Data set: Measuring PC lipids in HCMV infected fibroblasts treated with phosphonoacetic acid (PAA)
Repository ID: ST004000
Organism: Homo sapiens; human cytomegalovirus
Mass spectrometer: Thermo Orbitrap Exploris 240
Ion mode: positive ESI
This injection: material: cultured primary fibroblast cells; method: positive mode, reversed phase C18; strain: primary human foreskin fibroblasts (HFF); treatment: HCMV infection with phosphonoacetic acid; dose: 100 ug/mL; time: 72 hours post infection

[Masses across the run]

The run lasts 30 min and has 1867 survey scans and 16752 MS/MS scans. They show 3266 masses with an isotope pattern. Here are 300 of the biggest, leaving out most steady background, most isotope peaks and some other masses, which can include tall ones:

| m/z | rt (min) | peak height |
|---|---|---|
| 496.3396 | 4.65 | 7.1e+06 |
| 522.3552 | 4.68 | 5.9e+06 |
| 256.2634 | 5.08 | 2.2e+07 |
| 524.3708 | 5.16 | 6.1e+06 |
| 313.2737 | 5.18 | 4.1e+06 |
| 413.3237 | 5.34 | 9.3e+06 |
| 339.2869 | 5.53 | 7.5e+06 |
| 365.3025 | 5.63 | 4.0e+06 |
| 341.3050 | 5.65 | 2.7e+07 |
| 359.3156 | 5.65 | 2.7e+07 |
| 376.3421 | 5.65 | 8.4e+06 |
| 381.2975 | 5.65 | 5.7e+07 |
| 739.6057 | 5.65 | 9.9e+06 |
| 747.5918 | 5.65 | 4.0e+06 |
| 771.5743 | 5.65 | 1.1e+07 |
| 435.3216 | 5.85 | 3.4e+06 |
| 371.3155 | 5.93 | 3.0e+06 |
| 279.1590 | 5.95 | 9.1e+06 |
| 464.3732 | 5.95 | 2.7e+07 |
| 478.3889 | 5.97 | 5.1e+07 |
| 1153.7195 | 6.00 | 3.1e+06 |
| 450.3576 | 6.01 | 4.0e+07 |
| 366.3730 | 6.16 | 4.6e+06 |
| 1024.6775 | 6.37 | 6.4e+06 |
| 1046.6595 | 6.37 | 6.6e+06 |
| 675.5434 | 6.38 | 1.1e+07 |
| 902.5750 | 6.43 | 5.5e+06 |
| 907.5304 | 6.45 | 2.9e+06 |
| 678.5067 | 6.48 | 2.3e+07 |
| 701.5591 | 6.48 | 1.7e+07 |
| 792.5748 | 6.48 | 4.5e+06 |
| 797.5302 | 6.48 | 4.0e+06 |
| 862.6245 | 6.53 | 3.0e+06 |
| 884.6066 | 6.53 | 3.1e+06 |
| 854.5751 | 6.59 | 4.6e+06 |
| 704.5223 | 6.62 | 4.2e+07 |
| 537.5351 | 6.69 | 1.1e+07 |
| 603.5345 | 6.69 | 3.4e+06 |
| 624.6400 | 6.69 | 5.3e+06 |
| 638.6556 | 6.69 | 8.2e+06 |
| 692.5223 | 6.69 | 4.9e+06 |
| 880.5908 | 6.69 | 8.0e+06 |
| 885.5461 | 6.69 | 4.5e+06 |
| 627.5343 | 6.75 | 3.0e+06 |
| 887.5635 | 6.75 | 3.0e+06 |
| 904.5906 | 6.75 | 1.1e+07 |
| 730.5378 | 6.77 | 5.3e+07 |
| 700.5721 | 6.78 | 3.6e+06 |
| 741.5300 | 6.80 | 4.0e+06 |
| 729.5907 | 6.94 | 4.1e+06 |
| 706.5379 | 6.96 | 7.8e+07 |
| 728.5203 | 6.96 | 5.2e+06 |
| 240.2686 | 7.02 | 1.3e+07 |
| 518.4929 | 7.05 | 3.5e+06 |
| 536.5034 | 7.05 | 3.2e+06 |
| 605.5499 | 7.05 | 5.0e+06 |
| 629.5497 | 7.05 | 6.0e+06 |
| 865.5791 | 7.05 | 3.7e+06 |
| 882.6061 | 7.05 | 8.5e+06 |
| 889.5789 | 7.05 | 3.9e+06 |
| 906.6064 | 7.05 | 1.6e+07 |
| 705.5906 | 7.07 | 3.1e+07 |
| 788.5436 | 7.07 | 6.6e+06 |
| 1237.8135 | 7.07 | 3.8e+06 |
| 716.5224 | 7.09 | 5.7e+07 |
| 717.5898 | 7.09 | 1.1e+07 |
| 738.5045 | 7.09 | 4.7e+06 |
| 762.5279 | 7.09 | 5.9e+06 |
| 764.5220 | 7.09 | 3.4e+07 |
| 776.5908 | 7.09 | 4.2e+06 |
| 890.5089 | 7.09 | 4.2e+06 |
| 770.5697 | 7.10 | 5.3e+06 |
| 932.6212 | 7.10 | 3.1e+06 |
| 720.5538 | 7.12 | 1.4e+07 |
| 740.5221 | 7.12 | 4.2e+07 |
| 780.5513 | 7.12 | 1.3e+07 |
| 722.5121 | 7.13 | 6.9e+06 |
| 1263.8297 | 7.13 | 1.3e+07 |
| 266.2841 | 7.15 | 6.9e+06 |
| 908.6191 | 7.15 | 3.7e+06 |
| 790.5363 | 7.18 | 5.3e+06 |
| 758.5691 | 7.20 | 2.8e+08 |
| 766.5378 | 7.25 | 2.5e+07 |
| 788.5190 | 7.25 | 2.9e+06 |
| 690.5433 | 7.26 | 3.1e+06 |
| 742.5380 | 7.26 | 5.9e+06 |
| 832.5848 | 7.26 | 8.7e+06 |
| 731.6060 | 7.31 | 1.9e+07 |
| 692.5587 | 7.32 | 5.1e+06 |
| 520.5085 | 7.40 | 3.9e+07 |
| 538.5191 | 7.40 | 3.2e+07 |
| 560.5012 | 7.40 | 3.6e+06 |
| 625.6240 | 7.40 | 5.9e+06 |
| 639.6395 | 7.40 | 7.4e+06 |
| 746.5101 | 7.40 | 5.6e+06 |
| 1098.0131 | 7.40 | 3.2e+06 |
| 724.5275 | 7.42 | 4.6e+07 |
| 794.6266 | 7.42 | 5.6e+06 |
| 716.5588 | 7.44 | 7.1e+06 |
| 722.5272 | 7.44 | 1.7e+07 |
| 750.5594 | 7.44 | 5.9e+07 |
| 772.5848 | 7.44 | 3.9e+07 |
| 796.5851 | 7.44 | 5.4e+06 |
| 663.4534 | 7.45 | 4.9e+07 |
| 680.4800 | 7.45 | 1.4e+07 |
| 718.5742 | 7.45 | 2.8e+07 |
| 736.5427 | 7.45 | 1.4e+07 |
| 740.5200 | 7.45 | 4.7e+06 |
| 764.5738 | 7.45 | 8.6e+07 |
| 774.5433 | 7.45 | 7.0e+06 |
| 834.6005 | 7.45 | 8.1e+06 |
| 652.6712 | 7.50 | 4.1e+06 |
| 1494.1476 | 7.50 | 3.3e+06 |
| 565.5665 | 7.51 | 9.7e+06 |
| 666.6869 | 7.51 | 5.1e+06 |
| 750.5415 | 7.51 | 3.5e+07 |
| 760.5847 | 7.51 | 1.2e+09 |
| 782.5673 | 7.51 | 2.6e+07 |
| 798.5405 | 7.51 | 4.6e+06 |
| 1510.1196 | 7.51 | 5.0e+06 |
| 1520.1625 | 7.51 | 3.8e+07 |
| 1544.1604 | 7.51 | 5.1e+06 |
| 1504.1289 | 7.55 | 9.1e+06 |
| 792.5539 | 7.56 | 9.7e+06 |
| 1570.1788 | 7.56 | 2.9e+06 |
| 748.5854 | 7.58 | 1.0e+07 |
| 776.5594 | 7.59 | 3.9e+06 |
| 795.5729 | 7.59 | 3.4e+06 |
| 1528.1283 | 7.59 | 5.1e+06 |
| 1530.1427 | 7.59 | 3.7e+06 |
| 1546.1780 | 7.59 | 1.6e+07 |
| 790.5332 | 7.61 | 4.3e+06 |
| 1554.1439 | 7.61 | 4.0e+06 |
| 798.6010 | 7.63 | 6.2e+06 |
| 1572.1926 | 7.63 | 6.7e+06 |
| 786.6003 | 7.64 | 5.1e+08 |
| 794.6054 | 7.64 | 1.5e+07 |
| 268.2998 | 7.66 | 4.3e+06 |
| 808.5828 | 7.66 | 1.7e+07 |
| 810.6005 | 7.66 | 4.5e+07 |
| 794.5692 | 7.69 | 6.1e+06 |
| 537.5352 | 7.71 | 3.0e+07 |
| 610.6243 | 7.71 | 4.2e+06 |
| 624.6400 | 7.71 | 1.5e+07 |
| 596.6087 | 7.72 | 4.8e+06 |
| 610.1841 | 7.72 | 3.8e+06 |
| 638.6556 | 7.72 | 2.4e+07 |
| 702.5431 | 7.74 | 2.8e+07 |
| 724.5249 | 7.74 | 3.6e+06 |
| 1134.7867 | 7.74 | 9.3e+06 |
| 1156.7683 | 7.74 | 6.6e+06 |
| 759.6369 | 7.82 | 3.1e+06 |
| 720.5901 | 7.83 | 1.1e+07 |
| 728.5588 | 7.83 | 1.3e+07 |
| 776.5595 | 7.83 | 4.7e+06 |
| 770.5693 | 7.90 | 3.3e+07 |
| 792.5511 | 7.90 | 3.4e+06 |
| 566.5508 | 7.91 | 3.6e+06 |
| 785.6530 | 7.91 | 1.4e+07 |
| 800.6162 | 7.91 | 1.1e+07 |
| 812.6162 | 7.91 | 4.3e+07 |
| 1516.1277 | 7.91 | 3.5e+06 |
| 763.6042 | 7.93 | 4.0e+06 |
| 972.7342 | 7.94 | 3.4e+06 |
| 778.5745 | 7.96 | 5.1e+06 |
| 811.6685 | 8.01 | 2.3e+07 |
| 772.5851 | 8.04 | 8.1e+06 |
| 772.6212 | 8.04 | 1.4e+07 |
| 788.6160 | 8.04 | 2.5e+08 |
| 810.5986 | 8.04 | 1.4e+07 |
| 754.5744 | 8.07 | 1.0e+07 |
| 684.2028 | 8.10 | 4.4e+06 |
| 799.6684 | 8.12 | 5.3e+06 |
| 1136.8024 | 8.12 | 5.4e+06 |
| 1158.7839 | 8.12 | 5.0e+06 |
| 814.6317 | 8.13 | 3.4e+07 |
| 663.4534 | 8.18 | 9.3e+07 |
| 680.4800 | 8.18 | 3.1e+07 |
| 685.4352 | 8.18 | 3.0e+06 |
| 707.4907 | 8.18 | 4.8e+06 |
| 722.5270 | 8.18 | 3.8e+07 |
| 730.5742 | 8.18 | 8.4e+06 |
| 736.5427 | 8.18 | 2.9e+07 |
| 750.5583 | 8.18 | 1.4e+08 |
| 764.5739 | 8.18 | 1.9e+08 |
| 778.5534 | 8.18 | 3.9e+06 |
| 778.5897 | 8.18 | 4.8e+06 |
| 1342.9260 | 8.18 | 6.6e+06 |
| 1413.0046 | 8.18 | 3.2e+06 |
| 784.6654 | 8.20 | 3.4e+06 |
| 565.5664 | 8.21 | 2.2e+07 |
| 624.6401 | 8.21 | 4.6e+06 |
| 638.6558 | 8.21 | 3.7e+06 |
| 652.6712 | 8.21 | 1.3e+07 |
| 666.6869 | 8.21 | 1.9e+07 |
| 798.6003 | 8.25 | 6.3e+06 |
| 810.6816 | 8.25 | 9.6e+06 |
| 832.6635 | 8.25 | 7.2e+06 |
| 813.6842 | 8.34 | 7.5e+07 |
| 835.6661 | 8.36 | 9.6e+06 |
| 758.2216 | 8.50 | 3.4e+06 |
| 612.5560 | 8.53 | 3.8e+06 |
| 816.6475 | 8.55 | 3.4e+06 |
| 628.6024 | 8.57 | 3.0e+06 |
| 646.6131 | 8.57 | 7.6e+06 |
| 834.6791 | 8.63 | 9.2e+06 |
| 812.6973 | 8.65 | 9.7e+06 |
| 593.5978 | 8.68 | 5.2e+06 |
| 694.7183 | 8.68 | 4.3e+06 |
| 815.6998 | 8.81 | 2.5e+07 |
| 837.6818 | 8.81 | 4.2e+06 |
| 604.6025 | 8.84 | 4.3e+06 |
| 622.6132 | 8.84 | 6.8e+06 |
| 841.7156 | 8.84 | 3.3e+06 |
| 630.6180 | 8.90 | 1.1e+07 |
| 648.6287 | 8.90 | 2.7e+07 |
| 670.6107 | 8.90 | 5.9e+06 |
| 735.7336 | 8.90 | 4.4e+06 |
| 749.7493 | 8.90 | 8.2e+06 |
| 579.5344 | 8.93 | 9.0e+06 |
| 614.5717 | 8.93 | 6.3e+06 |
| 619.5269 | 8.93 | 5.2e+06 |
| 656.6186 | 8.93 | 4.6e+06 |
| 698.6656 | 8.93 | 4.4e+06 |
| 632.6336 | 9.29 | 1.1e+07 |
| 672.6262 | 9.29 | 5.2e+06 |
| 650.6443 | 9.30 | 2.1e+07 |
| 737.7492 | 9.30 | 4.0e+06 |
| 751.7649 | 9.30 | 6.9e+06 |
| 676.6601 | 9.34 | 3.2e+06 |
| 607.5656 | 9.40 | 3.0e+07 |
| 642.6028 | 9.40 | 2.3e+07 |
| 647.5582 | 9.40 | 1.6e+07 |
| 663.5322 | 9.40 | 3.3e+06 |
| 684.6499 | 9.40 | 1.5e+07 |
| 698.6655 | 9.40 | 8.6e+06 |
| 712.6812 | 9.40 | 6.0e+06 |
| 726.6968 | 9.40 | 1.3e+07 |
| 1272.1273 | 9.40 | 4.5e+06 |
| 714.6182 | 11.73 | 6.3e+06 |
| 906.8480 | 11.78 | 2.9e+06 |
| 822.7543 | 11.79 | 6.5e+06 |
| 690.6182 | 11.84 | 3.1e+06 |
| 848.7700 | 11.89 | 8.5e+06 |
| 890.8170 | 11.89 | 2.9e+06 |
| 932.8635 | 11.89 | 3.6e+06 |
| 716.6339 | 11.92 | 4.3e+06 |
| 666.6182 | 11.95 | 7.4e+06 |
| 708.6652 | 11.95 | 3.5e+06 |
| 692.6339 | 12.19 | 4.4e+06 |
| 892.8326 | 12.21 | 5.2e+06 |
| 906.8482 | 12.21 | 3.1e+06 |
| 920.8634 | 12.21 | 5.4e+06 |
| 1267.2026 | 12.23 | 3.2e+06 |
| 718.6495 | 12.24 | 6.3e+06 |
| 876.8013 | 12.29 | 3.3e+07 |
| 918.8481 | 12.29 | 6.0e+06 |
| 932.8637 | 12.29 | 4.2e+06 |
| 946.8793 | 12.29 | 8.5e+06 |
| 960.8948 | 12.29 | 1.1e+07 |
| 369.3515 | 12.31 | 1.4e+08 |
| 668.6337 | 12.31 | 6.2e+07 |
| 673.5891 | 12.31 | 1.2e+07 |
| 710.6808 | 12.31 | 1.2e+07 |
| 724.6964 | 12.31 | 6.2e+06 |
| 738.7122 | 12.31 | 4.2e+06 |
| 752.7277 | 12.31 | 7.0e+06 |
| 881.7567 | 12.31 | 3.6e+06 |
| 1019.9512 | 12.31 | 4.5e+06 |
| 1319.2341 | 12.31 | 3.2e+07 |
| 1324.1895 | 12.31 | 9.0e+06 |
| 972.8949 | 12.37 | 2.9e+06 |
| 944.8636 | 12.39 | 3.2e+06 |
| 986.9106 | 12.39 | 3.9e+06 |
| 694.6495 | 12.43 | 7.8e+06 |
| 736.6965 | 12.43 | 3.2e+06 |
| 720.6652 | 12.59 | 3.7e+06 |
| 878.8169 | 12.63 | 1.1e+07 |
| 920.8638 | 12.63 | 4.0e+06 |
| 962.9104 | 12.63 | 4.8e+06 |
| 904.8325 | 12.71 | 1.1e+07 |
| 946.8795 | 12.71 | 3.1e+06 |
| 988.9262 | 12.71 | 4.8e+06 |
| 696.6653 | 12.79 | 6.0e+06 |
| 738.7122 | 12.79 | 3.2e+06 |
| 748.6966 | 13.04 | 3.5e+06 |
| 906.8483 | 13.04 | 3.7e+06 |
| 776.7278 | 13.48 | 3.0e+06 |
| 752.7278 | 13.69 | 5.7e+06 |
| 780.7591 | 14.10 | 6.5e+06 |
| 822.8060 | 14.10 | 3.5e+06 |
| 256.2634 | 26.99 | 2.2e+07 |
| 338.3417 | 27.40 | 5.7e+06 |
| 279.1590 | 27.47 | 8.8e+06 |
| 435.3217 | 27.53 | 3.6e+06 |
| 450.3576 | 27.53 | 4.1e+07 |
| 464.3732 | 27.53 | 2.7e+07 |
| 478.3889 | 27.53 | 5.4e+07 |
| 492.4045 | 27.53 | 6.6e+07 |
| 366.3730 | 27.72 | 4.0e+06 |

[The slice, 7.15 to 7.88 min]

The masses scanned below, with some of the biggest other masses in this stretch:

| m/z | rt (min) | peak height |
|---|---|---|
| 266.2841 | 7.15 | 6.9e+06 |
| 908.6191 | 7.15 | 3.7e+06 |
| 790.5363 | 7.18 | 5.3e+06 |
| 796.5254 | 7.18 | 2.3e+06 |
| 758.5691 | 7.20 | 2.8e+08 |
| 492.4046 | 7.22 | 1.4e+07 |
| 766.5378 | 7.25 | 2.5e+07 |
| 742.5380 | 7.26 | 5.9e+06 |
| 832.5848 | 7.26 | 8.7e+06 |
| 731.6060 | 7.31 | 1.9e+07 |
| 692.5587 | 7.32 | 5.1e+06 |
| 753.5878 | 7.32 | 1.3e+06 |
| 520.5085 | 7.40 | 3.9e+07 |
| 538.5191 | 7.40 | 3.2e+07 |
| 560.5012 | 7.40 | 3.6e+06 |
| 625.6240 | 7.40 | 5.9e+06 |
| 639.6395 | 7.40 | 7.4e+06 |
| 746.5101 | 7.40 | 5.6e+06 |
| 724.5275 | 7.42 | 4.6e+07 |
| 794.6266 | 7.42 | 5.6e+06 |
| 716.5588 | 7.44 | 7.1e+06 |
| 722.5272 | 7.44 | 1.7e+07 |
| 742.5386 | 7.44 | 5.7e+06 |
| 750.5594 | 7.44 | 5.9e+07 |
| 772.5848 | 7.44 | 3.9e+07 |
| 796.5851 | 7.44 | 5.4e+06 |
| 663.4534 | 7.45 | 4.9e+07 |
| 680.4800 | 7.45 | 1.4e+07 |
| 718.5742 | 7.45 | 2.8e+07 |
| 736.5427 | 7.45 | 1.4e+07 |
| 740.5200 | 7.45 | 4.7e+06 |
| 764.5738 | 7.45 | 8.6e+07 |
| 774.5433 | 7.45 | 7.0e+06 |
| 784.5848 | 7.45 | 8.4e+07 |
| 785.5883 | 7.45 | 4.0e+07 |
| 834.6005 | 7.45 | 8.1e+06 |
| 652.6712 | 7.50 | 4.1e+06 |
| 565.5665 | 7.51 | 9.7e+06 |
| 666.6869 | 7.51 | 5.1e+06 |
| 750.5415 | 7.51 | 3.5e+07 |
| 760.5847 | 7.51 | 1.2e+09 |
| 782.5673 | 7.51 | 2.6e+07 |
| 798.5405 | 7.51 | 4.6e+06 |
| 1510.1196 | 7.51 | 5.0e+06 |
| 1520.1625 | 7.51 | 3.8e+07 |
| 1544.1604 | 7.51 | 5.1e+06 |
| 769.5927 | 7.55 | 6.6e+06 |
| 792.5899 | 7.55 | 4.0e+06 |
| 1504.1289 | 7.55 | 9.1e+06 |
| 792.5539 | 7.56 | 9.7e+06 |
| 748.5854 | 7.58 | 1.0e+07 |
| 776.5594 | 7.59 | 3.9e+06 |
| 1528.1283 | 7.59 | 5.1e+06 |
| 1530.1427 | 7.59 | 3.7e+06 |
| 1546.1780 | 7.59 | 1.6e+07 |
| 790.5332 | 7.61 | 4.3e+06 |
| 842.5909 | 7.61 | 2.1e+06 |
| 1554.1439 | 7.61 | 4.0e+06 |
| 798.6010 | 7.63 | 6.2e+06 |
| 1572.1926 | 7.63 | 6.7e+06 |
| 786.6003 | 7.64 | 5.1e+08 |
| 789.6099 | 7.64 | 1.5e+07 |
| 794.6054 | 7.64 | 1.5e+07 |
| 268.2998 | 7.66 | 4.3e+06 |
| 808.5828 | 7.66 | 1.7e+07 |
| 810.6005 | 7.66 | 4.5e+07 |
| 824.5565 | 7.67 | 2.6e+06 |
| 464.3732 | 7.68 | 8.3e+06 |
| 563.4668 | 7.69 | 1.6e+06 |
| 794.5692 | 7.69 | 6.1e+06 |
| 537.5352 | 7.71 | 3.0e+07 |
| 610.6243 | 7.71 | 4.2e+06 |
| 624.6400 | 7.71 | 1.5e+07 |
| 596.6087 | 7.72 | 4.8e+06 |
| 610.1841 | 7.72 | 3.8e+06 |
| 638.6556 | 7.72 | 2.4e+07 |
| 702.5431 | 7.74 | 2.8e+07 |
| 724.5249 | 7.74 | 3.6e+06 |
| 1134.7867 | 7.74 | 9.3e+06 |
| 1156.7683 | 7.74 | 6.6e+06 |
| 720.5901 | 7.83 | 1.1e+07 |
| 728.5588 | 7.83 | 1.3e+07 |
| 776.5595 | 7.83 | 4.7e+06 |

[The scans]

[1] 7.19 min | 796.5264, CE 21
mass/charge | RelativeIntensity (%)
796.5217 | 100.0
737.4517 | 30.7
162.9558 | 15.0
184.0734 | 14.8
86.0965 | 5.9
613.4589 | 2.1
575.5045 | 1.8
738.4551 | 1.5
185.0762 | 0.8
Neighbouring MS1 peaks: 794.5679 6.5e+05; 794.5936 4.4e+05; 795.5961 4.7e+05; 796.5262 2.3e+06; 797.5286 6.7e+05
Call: Best ion formula, uncertain: C42H80KNO8P+. Likely class: Glycerophospholipids.
Peaks:
- 86.0965 C5H12N+
- 162.9558 C2H5KO4P+
- 575.5045 C37H67O4+
- 737.4517 C39H71KO8P+ (C3H9N lost)
- 796.5217 precursor

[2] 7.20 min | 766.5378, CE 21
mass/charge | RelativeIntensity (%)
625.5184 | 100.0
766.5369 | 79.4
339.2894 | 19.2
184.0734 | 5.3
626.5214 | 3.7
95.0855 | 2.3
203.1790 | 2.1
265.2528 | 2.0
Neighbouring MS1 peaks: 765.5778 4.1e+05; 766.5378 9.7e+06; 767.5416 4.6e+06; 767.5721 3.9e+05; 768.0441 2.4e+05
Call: Composition C43H77NO8P+; not identified further.
Peaks:
- 184.0734 C5H15NO4P+
- 339.2894 C21H39O3+
- 625.5184 C41H69O4+
- 766.5369 precursor

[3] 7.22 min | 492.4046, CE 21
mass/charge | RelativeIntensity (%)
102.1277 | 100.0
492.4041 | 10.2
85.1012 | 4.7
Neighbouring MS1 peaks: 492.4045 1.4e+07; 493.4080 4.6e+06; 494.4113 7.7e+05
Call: Best ion formula, uncertain: C30H54NO4+.
Peaks:
- 85.1012 C6H13+
- 102.1277 C6H16N+
- 492.4041 precursor

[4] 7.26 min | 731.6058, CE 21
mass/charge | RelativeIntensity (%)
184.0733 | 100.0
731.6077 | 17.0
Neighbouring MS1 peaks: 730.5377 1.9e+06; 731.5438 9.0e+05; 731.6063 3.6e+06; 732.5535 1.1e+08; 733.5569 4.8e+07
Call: Composition C41H84N2O6P+; not identified further. Likely class: Sphingolipids.
Peaks:
- 184.0733 C5H15NO4P+
- 731.6077 precursor

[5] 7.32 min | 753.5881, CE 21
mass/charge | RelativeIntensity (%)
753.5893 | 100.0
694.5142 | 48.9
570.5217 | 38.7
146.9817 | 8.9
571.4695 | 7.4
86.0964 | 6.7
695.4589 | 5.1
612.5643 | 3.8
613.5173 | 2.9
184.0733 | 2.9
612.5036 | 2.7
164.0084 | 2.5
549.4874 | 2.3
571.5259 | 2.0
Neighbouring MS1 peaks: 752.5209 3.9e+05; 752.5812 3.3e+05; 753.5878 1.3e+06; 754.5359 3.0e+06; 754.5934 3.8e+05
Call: Composition C41H83N2NaO6P+; not identified further.
Peaks:
- 86.0964 C5H12N+
- 146.9817 C2H5NaO4P+
- 164.0084 C2H8NNaO4P+
- 570.5217 C36H69NNaO2+
- 694.5142 C38H74NNaO6P+ (C3H9N lost)
- 753.5893 precursor

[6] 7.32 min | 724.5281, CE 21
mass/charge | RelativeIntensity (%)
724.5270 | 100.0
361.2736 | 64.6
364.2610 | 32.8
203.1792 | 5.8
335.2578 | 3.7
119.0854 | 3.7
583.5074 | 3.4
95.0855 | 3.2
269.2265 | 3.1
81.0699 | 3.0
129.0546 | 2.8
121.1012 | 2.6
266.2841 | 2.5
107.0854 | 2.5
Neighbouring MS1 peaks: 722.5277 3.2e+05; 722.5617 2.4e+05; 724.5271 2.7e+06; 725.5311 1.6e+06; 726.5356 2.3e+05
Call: Tentatively the lipid PE O-36:5 (C41H74NO7P, [M+H]+).
Peaks:
- 81.0699 C6H9+
- 95.0855 C7H11+
- 119.0854 C9H11+
- 129.0546 C6H9O3+
- 203.1792 C15H23+
- 269.2265 C20H29+
- 335.2578 C21H35O3+
- 361.2736 C23H37O3+
- 364.2610 C18H39NO4P+
- 583.5074 C39H67O3+
- 724.5270 precursor

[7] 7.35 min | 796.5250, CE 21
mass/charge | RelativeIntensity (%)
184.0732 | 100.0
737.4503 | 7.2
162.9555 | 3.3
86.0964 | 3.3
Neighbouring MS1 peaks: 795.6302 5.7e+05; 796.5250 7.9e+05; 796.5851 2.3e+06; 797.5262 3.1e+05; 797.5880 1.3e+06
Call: [M+K]+ of PC 34:2, C42H80NO8P. Another ion of the same compound would help confirm this.
Peaks:
- 737.4503 C39H71KO8P+ (C3H9N lost)

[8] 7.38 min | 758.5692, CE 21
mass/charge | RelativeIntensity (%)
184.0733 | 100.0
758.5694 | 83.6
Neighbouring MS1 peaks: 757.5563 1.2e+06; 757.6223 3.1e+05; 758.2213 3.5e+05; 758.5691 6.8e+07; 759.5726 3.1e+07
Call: Appears at about the same time as scan 7, and together they fit one molecule, C42H80NO8P, as [M+K]+ there and [M+H]+ here. So this ion is probably C42H81NO8P+.
Peaks:
- 184.0733 C5H15NO4P+
- 758.5694 precursor

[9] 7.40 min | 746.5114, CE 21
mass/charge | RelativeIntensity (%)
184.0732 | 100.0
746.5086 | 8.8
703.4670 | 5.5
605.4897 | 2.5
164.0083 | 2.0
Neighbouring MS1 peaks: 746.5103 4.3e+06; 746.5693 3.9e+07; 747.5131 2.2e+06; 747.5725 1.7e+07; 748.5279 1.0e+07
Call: Appears at about the same time as scan 6, and together they fit one molecule, C41H74NO7P, as [M+H]+ there and [M+Na]+ here. So this ion is probably C41H74NNaO7P+.
Peaks:
- 703.4670 C39H69NaO7P+ (C2H5N lost)
- 746.5086 precursor

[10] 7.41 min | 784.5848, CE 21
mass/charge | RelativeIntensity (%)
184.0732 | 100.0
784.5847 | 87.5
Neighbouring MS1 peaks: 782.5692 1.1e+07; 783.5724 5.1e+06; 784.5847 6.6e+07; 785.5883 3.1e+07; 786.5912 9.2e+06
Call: C44H83NO8P+; most likely C44H82NO8P as [M+H]+. No structure assigned.
Peaks:
- 184.0732 C5H15NO4P+
- 784.5847 precursor

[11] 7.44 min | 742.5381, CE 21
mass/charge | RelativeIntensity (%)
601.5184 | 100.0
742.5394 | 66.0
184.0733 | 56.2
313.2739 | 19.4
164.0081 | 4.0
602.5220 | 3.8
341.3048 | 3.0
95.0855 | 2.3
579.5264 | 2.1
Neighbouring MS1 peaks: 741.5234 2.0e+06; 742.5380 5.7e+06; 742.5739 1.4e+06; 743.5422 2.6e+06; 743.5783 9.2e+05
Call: Composition C41H77NO8P+; not identified further. Likely class: Glycerophospholipids.
Peaks:
- 184.0733 C5H15NO4P+
- 313.2739 C19H37O3+
- 601.5184 C39H69O4+
- 742.5394 precursor

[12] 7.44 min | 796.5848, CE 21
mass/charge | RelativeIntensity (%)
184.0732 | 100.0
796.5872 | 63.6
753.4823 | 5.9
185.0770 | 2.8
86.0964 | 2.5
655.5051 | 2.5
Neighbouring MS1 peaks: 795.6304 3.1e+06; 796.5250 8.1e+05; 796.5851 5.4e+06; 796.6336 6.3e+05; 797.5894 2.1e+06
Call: Composition C45H83NO8P+; not identified further.
Peaks:
- 184.0732 C5H15NO4P+
- 796.5872 precursor

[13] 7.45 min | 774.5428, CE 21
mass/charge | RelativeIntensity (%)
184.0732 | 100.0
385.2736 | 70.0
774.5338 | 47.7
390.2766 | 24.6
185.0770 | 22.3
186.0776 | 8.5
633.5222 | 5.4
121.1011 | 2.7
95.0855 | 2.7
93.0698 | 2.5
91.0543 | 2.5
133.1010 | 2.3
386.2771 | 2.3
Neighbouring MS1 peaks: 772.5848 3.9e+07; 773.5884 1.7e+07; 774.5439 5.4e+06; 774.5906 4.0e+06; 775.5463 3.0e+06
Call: Composition C45H77NO7P+; not identified further.
Peaks:
- 184.0732 C5H15NO4P+
- 385.2736 C25H37O3+
- 390.2766 C20H41NO4P+
- 774.5338 precursor

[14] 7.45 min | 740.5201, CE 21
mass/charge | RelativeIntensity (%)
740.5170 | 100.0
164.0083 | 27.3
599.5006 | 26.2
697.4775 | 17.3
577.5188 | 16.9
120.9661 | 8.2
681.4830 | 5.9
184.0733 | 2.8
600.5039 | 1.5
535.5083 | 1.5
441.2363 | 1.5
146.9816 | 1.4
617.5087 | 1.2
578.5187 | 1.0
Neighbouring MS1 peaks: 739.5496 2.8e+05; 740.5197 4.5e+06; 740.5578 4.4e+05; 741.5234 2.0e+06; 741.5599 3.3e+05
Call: Composition C39H76NNaO8P+; not identified further.
Peaks:
- 146.9816 C2H5NaO4P+
- 164.0083 C2H8NNaO4P+
- 441.2363 C21H39NaO6P+
- 535.5083 C35H67O3+
- 577.5188 C37H69O4+
- 599.5006 C37H68NaO4+
- 681.4830 C37H71NaO7P+ (C2H5NO lost)
- 697.4775 C37H71NaO8P+ (C2H5N lost)
- 740.5170 precursor

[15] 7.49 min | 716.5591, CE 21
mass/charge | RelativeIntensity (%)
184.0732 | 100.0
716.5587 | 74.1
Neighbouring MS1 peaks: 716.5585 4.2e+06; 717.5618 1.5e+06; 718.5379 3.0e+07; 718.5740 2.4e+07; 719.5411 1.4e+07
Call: C40H79NO7P+; most likely C40H78NO7P as [M+H]+. No structure assigned.
Peaks:
- 184.0732 C5H15NO4P+
- 716.5587 precursor

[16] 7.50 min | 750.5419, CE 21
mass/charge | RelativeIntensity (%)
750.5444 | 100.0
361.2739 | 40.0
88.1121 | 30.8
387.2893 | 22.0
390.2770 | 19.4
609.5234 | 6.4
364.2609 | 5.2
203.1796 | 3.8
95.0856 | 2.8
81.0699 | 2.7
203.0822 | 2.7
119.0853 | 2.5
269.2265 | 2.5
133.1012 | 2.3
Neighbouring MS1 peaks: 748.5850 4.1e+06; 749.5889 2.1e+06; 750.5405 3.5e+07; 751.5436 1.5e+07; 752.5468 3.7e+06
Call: Composition C43H77NO7P+; not identified further.
Peaks:
- 81.0699 C6H9+
- 88.1121 C5H14N+
- 95.0856 C7H11+
- 119.0853 C9H11+
- 133.1012 C10H13+
- 203.0822 C9H16O3P+
- 203.1796 C15H23+
- 269.2265 C20H29+
- 361.2739 C23H37O3+
- 364.2609 C18H39NO4P+
- 387.2893 C25H39O3+
- 390.2770 C20H41NO4P+
- 609.5234 C41H69O3+
- 750.5444 precursor

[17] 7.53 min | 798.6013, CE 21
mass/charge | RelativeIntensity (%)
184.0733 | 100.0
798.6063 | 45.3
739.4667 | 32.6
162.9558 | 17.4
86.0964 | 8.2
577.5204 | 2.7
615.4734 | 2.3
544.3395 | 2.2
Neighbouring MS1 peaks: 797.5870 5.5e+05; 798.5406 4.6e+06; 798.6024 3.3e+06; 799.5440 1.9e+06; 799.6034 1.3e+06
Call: C45H85NO8P+; most likely C45H84NO8P as [M+H]+. No structure assigned. Likely class: Glycerophospholipids.
Peaks:
- 86.0964 C5H12N+
- 184.0733 C5H15NO4P+
- 798.6063 precursor

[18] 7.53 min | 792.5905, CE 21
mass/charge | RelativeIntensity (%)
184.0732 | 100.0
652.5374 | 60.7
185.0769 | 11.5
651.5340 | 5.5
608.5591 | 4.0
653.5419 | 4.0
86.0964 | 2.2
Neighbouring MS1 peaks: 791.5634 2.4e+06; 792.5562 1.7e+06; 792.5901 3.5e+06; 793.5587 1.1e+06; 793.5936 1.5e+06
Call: ether phosphatidylcholine; PC O-38:6; C46H82NO7P; [M+H]+. Sum composition; the individual chains are not resolved.
Peaks:
- 184.0732 C5H15NO4P+

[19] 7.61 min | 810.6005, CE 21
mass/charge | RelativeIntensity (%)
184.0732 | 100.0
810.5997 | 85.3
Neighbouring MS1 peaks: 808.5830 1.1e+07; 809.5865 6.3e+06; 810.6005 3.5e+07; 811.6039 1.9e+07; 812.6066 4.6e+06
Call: [M+H]+ of PC 38:4, C46H84NO8P.
Peaks:
- 184.0732 C5H15NO4P+
- 810.5997 precursor

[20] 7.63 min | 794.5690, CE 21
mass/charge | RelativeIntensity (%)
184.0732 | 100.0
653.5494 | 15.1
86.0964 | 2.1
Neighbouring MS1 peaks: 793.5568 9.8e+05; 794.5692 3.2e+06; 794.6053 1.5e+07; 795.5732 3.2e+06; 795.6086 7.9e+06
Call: Composition C45H81NO8P+; not identified further.
Peaks:
- 184.0732 C5H15NO4P+
- 653.5494 C43H73O4+

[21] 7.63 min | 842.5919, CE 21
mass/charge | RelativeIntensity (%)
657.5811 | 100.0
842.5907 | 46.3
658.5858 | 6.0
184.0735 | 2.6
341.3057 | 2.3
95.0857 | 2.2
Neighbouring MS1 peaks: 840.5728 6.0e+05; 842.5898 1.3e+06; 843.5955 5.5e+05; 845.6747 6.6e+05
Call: phosphatidylserine; PS 40:3; C46H84NO10P; [M+H]+. Only the total of carbons and double bonds is known.
Peaks:
- 657.5811 C43H77O4+
- 842.5907 precursor

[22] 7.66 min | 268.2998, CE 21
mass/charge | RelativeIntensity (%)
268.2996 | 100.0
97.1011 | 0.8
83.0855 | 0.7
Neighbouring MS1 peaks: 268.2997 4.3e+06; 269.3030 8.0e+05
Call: Composition C18H38N+; not identified further. A better scan would help confirm this.
Peaks:
- 83.0855 C6H11+
- 97.1011 C7H13+
- 268.2996 precursor

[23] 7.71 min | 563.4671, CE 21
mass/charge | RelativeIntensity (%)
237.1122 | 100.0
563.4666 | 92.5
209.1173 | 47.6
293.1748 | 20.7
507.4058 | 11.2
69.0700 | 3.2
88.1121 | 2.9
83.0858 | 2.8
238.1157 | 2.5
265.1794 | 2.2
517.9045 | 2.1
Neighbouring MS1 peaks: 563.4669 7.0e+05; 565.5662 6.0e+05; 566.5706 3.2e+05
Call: C35H63O5+; most likely C35H62O5 as [M+H]+. No structure assigned.
Peaks:
- 209.1173 C12H17O3+
- 237.1122 C13H17O4+
- 293.1748 C17H25O4+
- 507.4058 C31H55O5+ (C4H8 lost)
- 563.4666 precursor

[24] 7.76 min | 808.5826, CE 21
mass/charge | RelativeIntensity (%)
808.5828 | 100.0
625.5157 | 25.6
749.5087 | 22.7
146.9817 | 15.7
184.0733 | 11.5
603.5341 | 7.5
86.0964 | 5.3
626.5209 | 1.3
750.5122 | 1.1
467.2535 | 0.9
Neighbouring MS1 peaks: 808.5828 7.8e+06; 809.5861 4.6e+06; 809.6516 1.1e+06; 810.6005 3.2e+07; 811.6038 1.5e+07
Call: Composition C44H84NNaO8P+; not identified further.
Peaks:
- 86.0964 C5H12N+
- 146.9817 C2H5NaO4P+
- 603.5341 C39H71O4+
- 749.5087 C41H75NaO8P+ (C3H9N lost)
- 808.5828 precursor

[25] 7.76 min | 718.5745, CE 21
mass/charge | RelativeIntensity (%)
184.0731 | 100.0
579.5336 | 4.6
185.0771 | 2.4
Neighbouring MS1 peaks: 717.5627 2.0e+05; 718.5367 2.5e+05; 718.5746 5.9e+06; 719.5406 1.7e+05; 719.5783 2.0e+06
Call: Likely the lipid PC O-32:1 (C40H80NO7P, [M+H]+).
Peaks:
- 184.0731 C5H15NO4P+
- 579.5336 C37H71O4+

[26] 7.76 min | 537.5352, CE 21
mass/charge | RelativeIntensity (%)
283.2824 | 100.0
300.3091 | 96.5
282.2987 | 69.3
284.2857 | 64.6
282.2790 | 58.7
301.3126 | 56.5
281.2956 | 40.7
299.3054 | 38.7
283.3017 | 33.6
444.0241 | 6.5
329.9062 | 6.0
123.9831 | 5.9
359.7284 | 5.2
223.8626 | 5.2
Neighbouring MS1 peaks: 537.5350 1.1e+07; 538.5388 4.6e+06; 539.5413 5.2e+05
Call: Best ion formula, uncertain: C34H69N2O2+. Much of the strong signal is not assigned to this ion.

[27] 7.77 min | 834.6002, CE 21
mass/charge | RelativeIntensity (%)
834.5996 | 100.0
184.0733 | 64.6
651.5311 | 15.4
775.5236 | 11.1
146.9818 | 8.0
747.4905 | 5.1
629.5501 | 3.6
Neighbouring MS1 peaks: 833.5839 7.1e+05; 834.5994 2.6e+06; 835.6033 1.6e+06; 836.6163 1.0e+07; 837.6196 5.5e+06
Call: C48H85NO8P+; most likely C48H84NO8P as [M+H]+. No structure assigned. A better scan would help confirm this.
Peaks:
- 184.0733 C5H15NO4P+
- 629.5501 C41H73O4+
- 651.5311 C36H76O7P+
- 834.5996 precursor

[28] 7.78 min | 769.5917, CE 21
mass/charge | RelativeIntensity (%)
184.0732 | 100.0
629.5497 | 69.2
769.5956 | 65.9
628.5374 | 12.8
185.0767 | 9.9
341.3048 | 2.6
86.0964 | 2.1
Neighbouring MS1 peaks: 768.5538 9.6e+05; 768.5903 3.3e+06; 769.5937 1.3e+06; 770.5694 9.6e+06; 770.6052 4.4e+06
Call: Likely the lipid PC O-36:4 (C44H82NO7P, [M+H]+). What was isolated is the M+1 isotope of that ion.

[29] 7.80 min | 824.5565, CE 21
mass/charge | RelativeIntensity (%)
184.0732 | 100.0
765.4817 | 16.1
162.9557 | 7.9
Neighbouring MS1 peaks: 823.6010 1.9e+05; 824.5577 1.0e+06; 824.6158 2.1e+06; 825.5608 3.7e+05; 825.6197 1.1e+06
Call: Comes out with scan 24, and the two masses fit one molecule, C44H84NO8P, as [M+Na]+ there and [M+K]+ here. [M+K]+ of PC 36:2, C44H84NO8P. Another ion of the same compound would help confirm this.
Peaks:
- 162.9557 C2H5KO4P+
- 765.4817 C41H75KO8P+ (C3H9N lost)

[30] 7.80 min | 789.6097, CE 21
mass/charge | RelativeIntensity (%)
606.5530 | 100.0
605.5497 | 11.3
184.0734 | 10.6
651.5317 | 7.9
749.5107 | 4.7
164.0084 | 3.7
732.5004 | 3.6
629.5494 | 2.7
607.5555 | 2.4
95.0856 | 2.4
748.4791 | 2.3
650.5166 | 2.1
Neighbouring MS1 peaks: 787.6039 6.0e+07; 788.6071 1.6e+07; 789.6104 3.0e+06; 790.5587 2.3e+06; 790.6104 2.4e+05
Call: Composition C43H86N2O8P+; not identified further. Another ion of the same compound would help confirm this.

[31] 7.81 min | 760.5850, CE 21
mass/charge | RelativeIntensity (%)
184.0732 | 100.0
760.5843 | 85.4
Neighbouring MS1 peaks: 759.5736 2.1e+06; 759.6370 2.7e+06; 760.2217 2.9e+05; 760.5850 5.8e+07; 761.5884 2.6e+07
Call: C42H83NO8P+; most likely C42H82NO8P as [M+H]+. No structure assigned.
Peaks:
- 184.0732 C5H15NO4P+
- 760.5843 precursor

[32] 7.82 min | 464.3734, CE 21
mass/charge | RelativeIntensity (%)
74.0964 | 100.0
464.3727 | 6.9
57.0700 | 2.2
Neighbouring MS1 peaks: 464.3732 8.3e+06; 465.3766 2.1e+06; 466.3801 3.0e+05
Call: Best ion formula, uncertain: C28H50NO4+.
Peaks:
- 74.0964 C4H12N+
- 464.3727 precursor

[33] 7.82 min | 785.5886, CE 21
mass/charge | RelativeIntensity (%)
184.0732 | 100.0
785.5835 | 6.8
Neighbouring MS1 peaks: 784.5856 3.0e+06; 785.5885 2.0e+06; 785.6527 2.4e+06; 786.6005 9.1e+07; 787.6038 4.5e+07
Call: Likely the lipid PC 36:3 (C44H82NO8P, [M+H]+). What was isolated is the M+1 isotope of that ion. The spectrum may be mixed.

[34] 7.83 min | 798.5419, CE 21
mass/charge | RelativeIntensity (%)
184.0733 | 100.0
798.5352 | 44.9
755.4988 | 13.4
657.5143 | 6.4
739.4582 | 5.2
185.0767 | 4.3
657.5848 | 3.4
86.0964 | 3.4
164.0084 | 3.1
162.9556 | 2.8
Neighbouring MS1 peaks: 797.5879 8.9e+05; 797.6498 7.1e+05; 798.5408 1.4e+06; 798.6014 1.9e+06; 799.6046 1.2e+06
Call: Elutes with scan 31, and together they fit one molecule, C42H82NO8P, as [M+H]+ there and [M+K]+ here. Tentatively the lipid PC 34:1 (C42H82NO8P, [M+K]+). Another ion of the same compound would help confirm this. The spectrum may be mixed.
Peaks:
- 755.4988 C40H77KO8P+ (C2H5N lost)
- 798.5352 precursor

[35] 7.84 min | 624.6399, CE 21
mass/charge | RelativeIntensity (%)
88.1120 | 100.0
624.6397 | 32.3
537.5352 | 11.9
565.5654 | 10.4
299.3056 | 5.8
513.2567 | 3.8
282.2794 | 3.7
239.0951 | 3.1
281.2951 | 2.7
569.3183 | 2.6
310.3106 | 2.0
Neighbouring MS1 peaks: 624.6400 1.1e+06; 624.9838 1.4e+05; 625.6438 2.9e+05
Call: Precursor loses C3H9N to 565.5654. Candidate ion formulas, none certain: C39H82N3O2+, score 0.26. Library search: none.

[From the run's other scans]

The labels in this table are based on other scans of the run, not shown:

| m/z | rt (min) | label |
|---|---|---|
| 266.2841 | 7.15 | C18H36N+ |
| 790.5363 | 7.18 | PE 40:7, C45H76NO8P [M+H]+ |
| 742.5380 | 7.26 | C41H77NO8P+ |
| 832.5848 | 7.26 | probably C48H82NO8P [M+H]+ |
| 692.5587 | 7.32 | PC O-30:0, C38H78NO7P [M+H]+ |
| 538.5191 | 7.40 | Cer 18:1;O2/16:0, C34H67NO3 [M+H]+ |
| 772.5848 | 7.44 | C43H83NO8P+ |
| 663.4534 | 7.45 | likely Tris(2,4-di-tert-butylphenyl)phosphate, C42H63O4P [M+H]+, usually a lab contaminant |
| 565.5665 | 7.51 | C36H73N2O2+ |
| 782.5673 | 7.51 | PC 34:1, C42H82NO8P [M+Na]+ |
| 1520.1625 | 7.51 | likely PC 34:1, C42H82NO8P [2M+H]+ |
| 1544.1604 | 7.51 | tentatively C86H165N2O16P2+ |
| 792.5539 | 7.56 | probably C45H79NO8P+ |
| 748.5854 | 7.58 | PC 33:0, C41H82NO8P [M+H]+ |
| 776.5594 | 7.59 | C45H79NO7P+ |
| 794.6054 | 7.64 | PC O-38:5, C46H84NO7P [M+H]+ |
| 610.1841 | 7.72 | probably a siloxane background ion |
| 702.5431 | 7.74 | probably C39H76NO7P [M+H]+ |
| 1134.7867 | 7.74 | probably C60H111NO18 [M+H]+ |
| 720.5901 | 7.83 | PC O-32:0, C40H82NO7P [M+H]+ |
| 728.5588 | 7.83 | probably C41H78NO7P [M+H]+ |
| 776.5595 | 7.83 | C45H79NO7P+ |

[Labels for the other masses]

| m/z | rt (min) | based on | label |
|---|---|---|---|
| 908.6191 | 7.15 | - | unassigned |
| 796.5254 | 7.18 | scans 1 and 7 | likely PC 34:2, C42H80NO8P [M+K]+ |
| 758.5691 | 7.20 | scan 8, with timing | probably [M+H]+ of the molecule that gives 796.5254 (likely PC 34:2) |
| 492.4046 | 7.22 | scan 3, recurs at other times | tentatively C30H54NO4+ (perhaps background, or a peak's tail) |
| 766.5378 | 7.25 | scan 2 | C43H77NO8P+ |
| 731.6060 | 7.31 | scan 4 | C41H84N2O6P+ |
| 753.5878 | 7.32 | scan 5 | C41H83N2NaO6P+ |
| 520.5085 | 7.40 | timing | probably [M+H-H2O]+ of the molecule that gives 538.5191 (Cer 18:1;O2/16:0) |
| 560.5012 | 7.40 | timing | probably [M+Na]+ of the molecule that gives 538.5191 (Cer 18:1;O2/16:0) |
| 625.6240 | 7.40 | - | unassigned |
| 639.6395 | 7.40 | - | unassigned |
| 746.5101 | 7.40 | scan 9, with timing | probably [M+Na]+ of the molecule that gives 724.5275 (tentatively PE O-36:5) |
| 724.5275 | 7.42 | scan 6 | tentatively PE O-36:5, C41H74NO7P [M+H]+ |
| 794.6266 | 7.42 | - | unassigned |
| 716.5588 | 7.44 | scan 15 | probably C40H78NO7P [M+H]+ |
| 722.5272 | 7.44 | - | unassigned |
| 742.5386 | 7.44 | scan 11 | C41H77NO8P+ |
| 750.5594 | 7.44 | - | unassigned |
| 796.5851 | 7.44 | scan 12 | C45H83NO8P+ |
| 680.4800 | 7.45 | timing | probably [M+NH4]+ of the molecule that gives 663.4534 (likely Tris(2,4-di-tert-butylphenyl)phosphate), usually a lab contaminant |
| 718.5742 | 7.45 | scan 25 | likely PC O-32:1, C40H80NO7P [M+H]+ |
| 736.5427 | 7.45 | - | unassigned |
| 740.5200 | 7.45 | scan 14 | C39H76NNaO8P+ |
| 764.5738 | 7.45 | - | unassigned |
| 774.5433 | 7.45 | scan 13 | C45H77NO7P+ |
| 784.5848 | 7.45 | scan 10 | probably C44H82NO8P [M+H]+ |
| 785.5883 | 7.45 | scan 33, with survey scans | probably an isotope peak of 784.5848 |
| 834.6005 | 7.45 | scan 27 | probably C48H84NO8P [M+H]+ |
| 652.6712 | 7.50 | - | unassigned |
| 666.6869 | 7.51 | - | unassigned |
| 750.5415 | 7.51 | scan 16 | C43H77NO7P+ |
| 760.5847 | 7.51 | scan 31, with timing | probably [M+H]+ of the molecule that gives 782.5673 (PC 34:1) |
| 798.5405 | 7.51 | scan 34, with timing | probably [M+K]+ of the molecule that gives 782.5673 (PC 34:1) |
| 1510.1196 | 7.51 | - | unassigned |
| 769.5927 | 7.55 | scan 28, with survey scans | probably an isotope peak of 768.5890 |
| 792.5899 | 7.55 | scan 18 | PC O-38:6, C46H82NO7P [M+H]+ |
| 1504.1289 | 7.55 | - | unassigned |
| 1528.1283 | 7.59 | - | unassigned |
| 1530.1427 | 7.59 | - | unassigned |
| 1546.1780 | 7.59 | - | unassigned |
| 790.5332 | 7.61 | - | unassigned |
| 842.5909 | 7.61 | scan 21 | PS 40:3, C46H84NO10P [M+H]+ |
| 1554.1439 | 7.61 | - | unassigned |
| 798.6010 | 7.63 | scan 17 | probably C45H84NO8P [M+H]+ |
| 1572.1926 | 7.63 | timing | probably [2M+H]+ of the molecule that gives 824.5565 (likely PC 36:2) |
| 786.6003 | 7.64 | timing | probably [M+H]+ of the molecule that gives 824.5565 (likely PC 36:2) |
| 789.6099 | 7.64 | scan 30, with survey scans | probably an isotope peak of 786.6003, and not the ion that its scan alone suggests |
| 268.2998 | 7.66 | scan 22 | probably C18H38N+ |
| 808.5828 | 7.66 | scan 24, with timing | probably [M+Na]+ of the molecule that gives 824.5565 (likely PC 36:2) |
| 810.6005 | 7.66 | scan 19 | PC 38:4, C46H84NO8P [M+H]+ |
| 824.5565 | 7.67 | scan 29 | likely PC 36:2, C44H84NO8P [M+K]+ |
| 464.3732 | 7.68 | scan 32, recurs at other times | tentatively C28H50NO4+ (perhaps background, or a peak's tail) |
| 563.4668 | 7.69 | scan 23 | probably C35H62O5 [M+H]+ |
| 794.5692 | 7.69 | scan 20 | C45H81NO8P+ |
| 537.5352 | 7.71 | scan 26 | tentatively C34H69N2O2+ (the spectrum may be mixed) |
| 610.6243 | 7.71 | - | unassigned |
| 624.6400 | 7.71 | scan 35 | unassigned |
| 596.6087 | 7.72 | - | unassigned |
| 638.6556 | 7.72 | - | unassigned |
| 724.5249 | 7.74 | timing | probably [M+Na]+ of the molecule that gives 702.5431 (C39H76NO7P) |
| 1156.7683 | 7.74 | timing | probably [M+Na]+ of the molecule that gives 1134.7867 (C60H111NO18) |

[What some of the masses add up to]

- At 7.18 min, 2 masses probably come from one molecule, likely PC 34:2 (C42H80NO8P): 796.5254 [M+K]+ and 758.5691 [M+H]+.
- At 7.40 min, 3 masses probably come from one molecule, Cer 18:1;O2/16:0 (C34H67NO3): 538.5191 [M+H]+, 560.5012 [M+Na]+ and 520.5085 [M+H-H2O]+.
- At 7.42 min, 2 masses probably come from one molecule, tentatively PE O-36:5 (C41H74NO7P): 724.5275 [M+H]+ and 746.5101 [M+Na]+.
- At 7.45 min, 2 masses probably come from one molecule, likely Tris(2,4-di-tert-butylphenyl)phosphate (C42H63O4P), usually a lab contaminant: 663.4534 [M+H]+ and 680.4800 [M+NH4]+.
- At 7.51 min, 3 masses probably come from one molecule, PC 34:1 (C42H82NO8P): 782.5673 [M+Na]+, 760.5847 [M+H]+ and 798.5405 [M+K]+.
- At 7.67 min, 4 masses probably come from one molecule, likely PC 36:2 (C44H84NO8P): 824.5565 [M+K]+, 786.6003 [M+H]+, 808.5828 [M+Na]+ and 1572.1926 [2M+H]+.
- At 7.74 min, 2 masses probably come from one molecule, C39H76NO7P: 702.5431 [M+H]+ and 724.5249 [M+Na]+.
- At 7.74 min, 2 masses probably come from one molecule, C60H111NO18: 1134.7867 [M+H]+ and 1156.7683 [M+Na]+.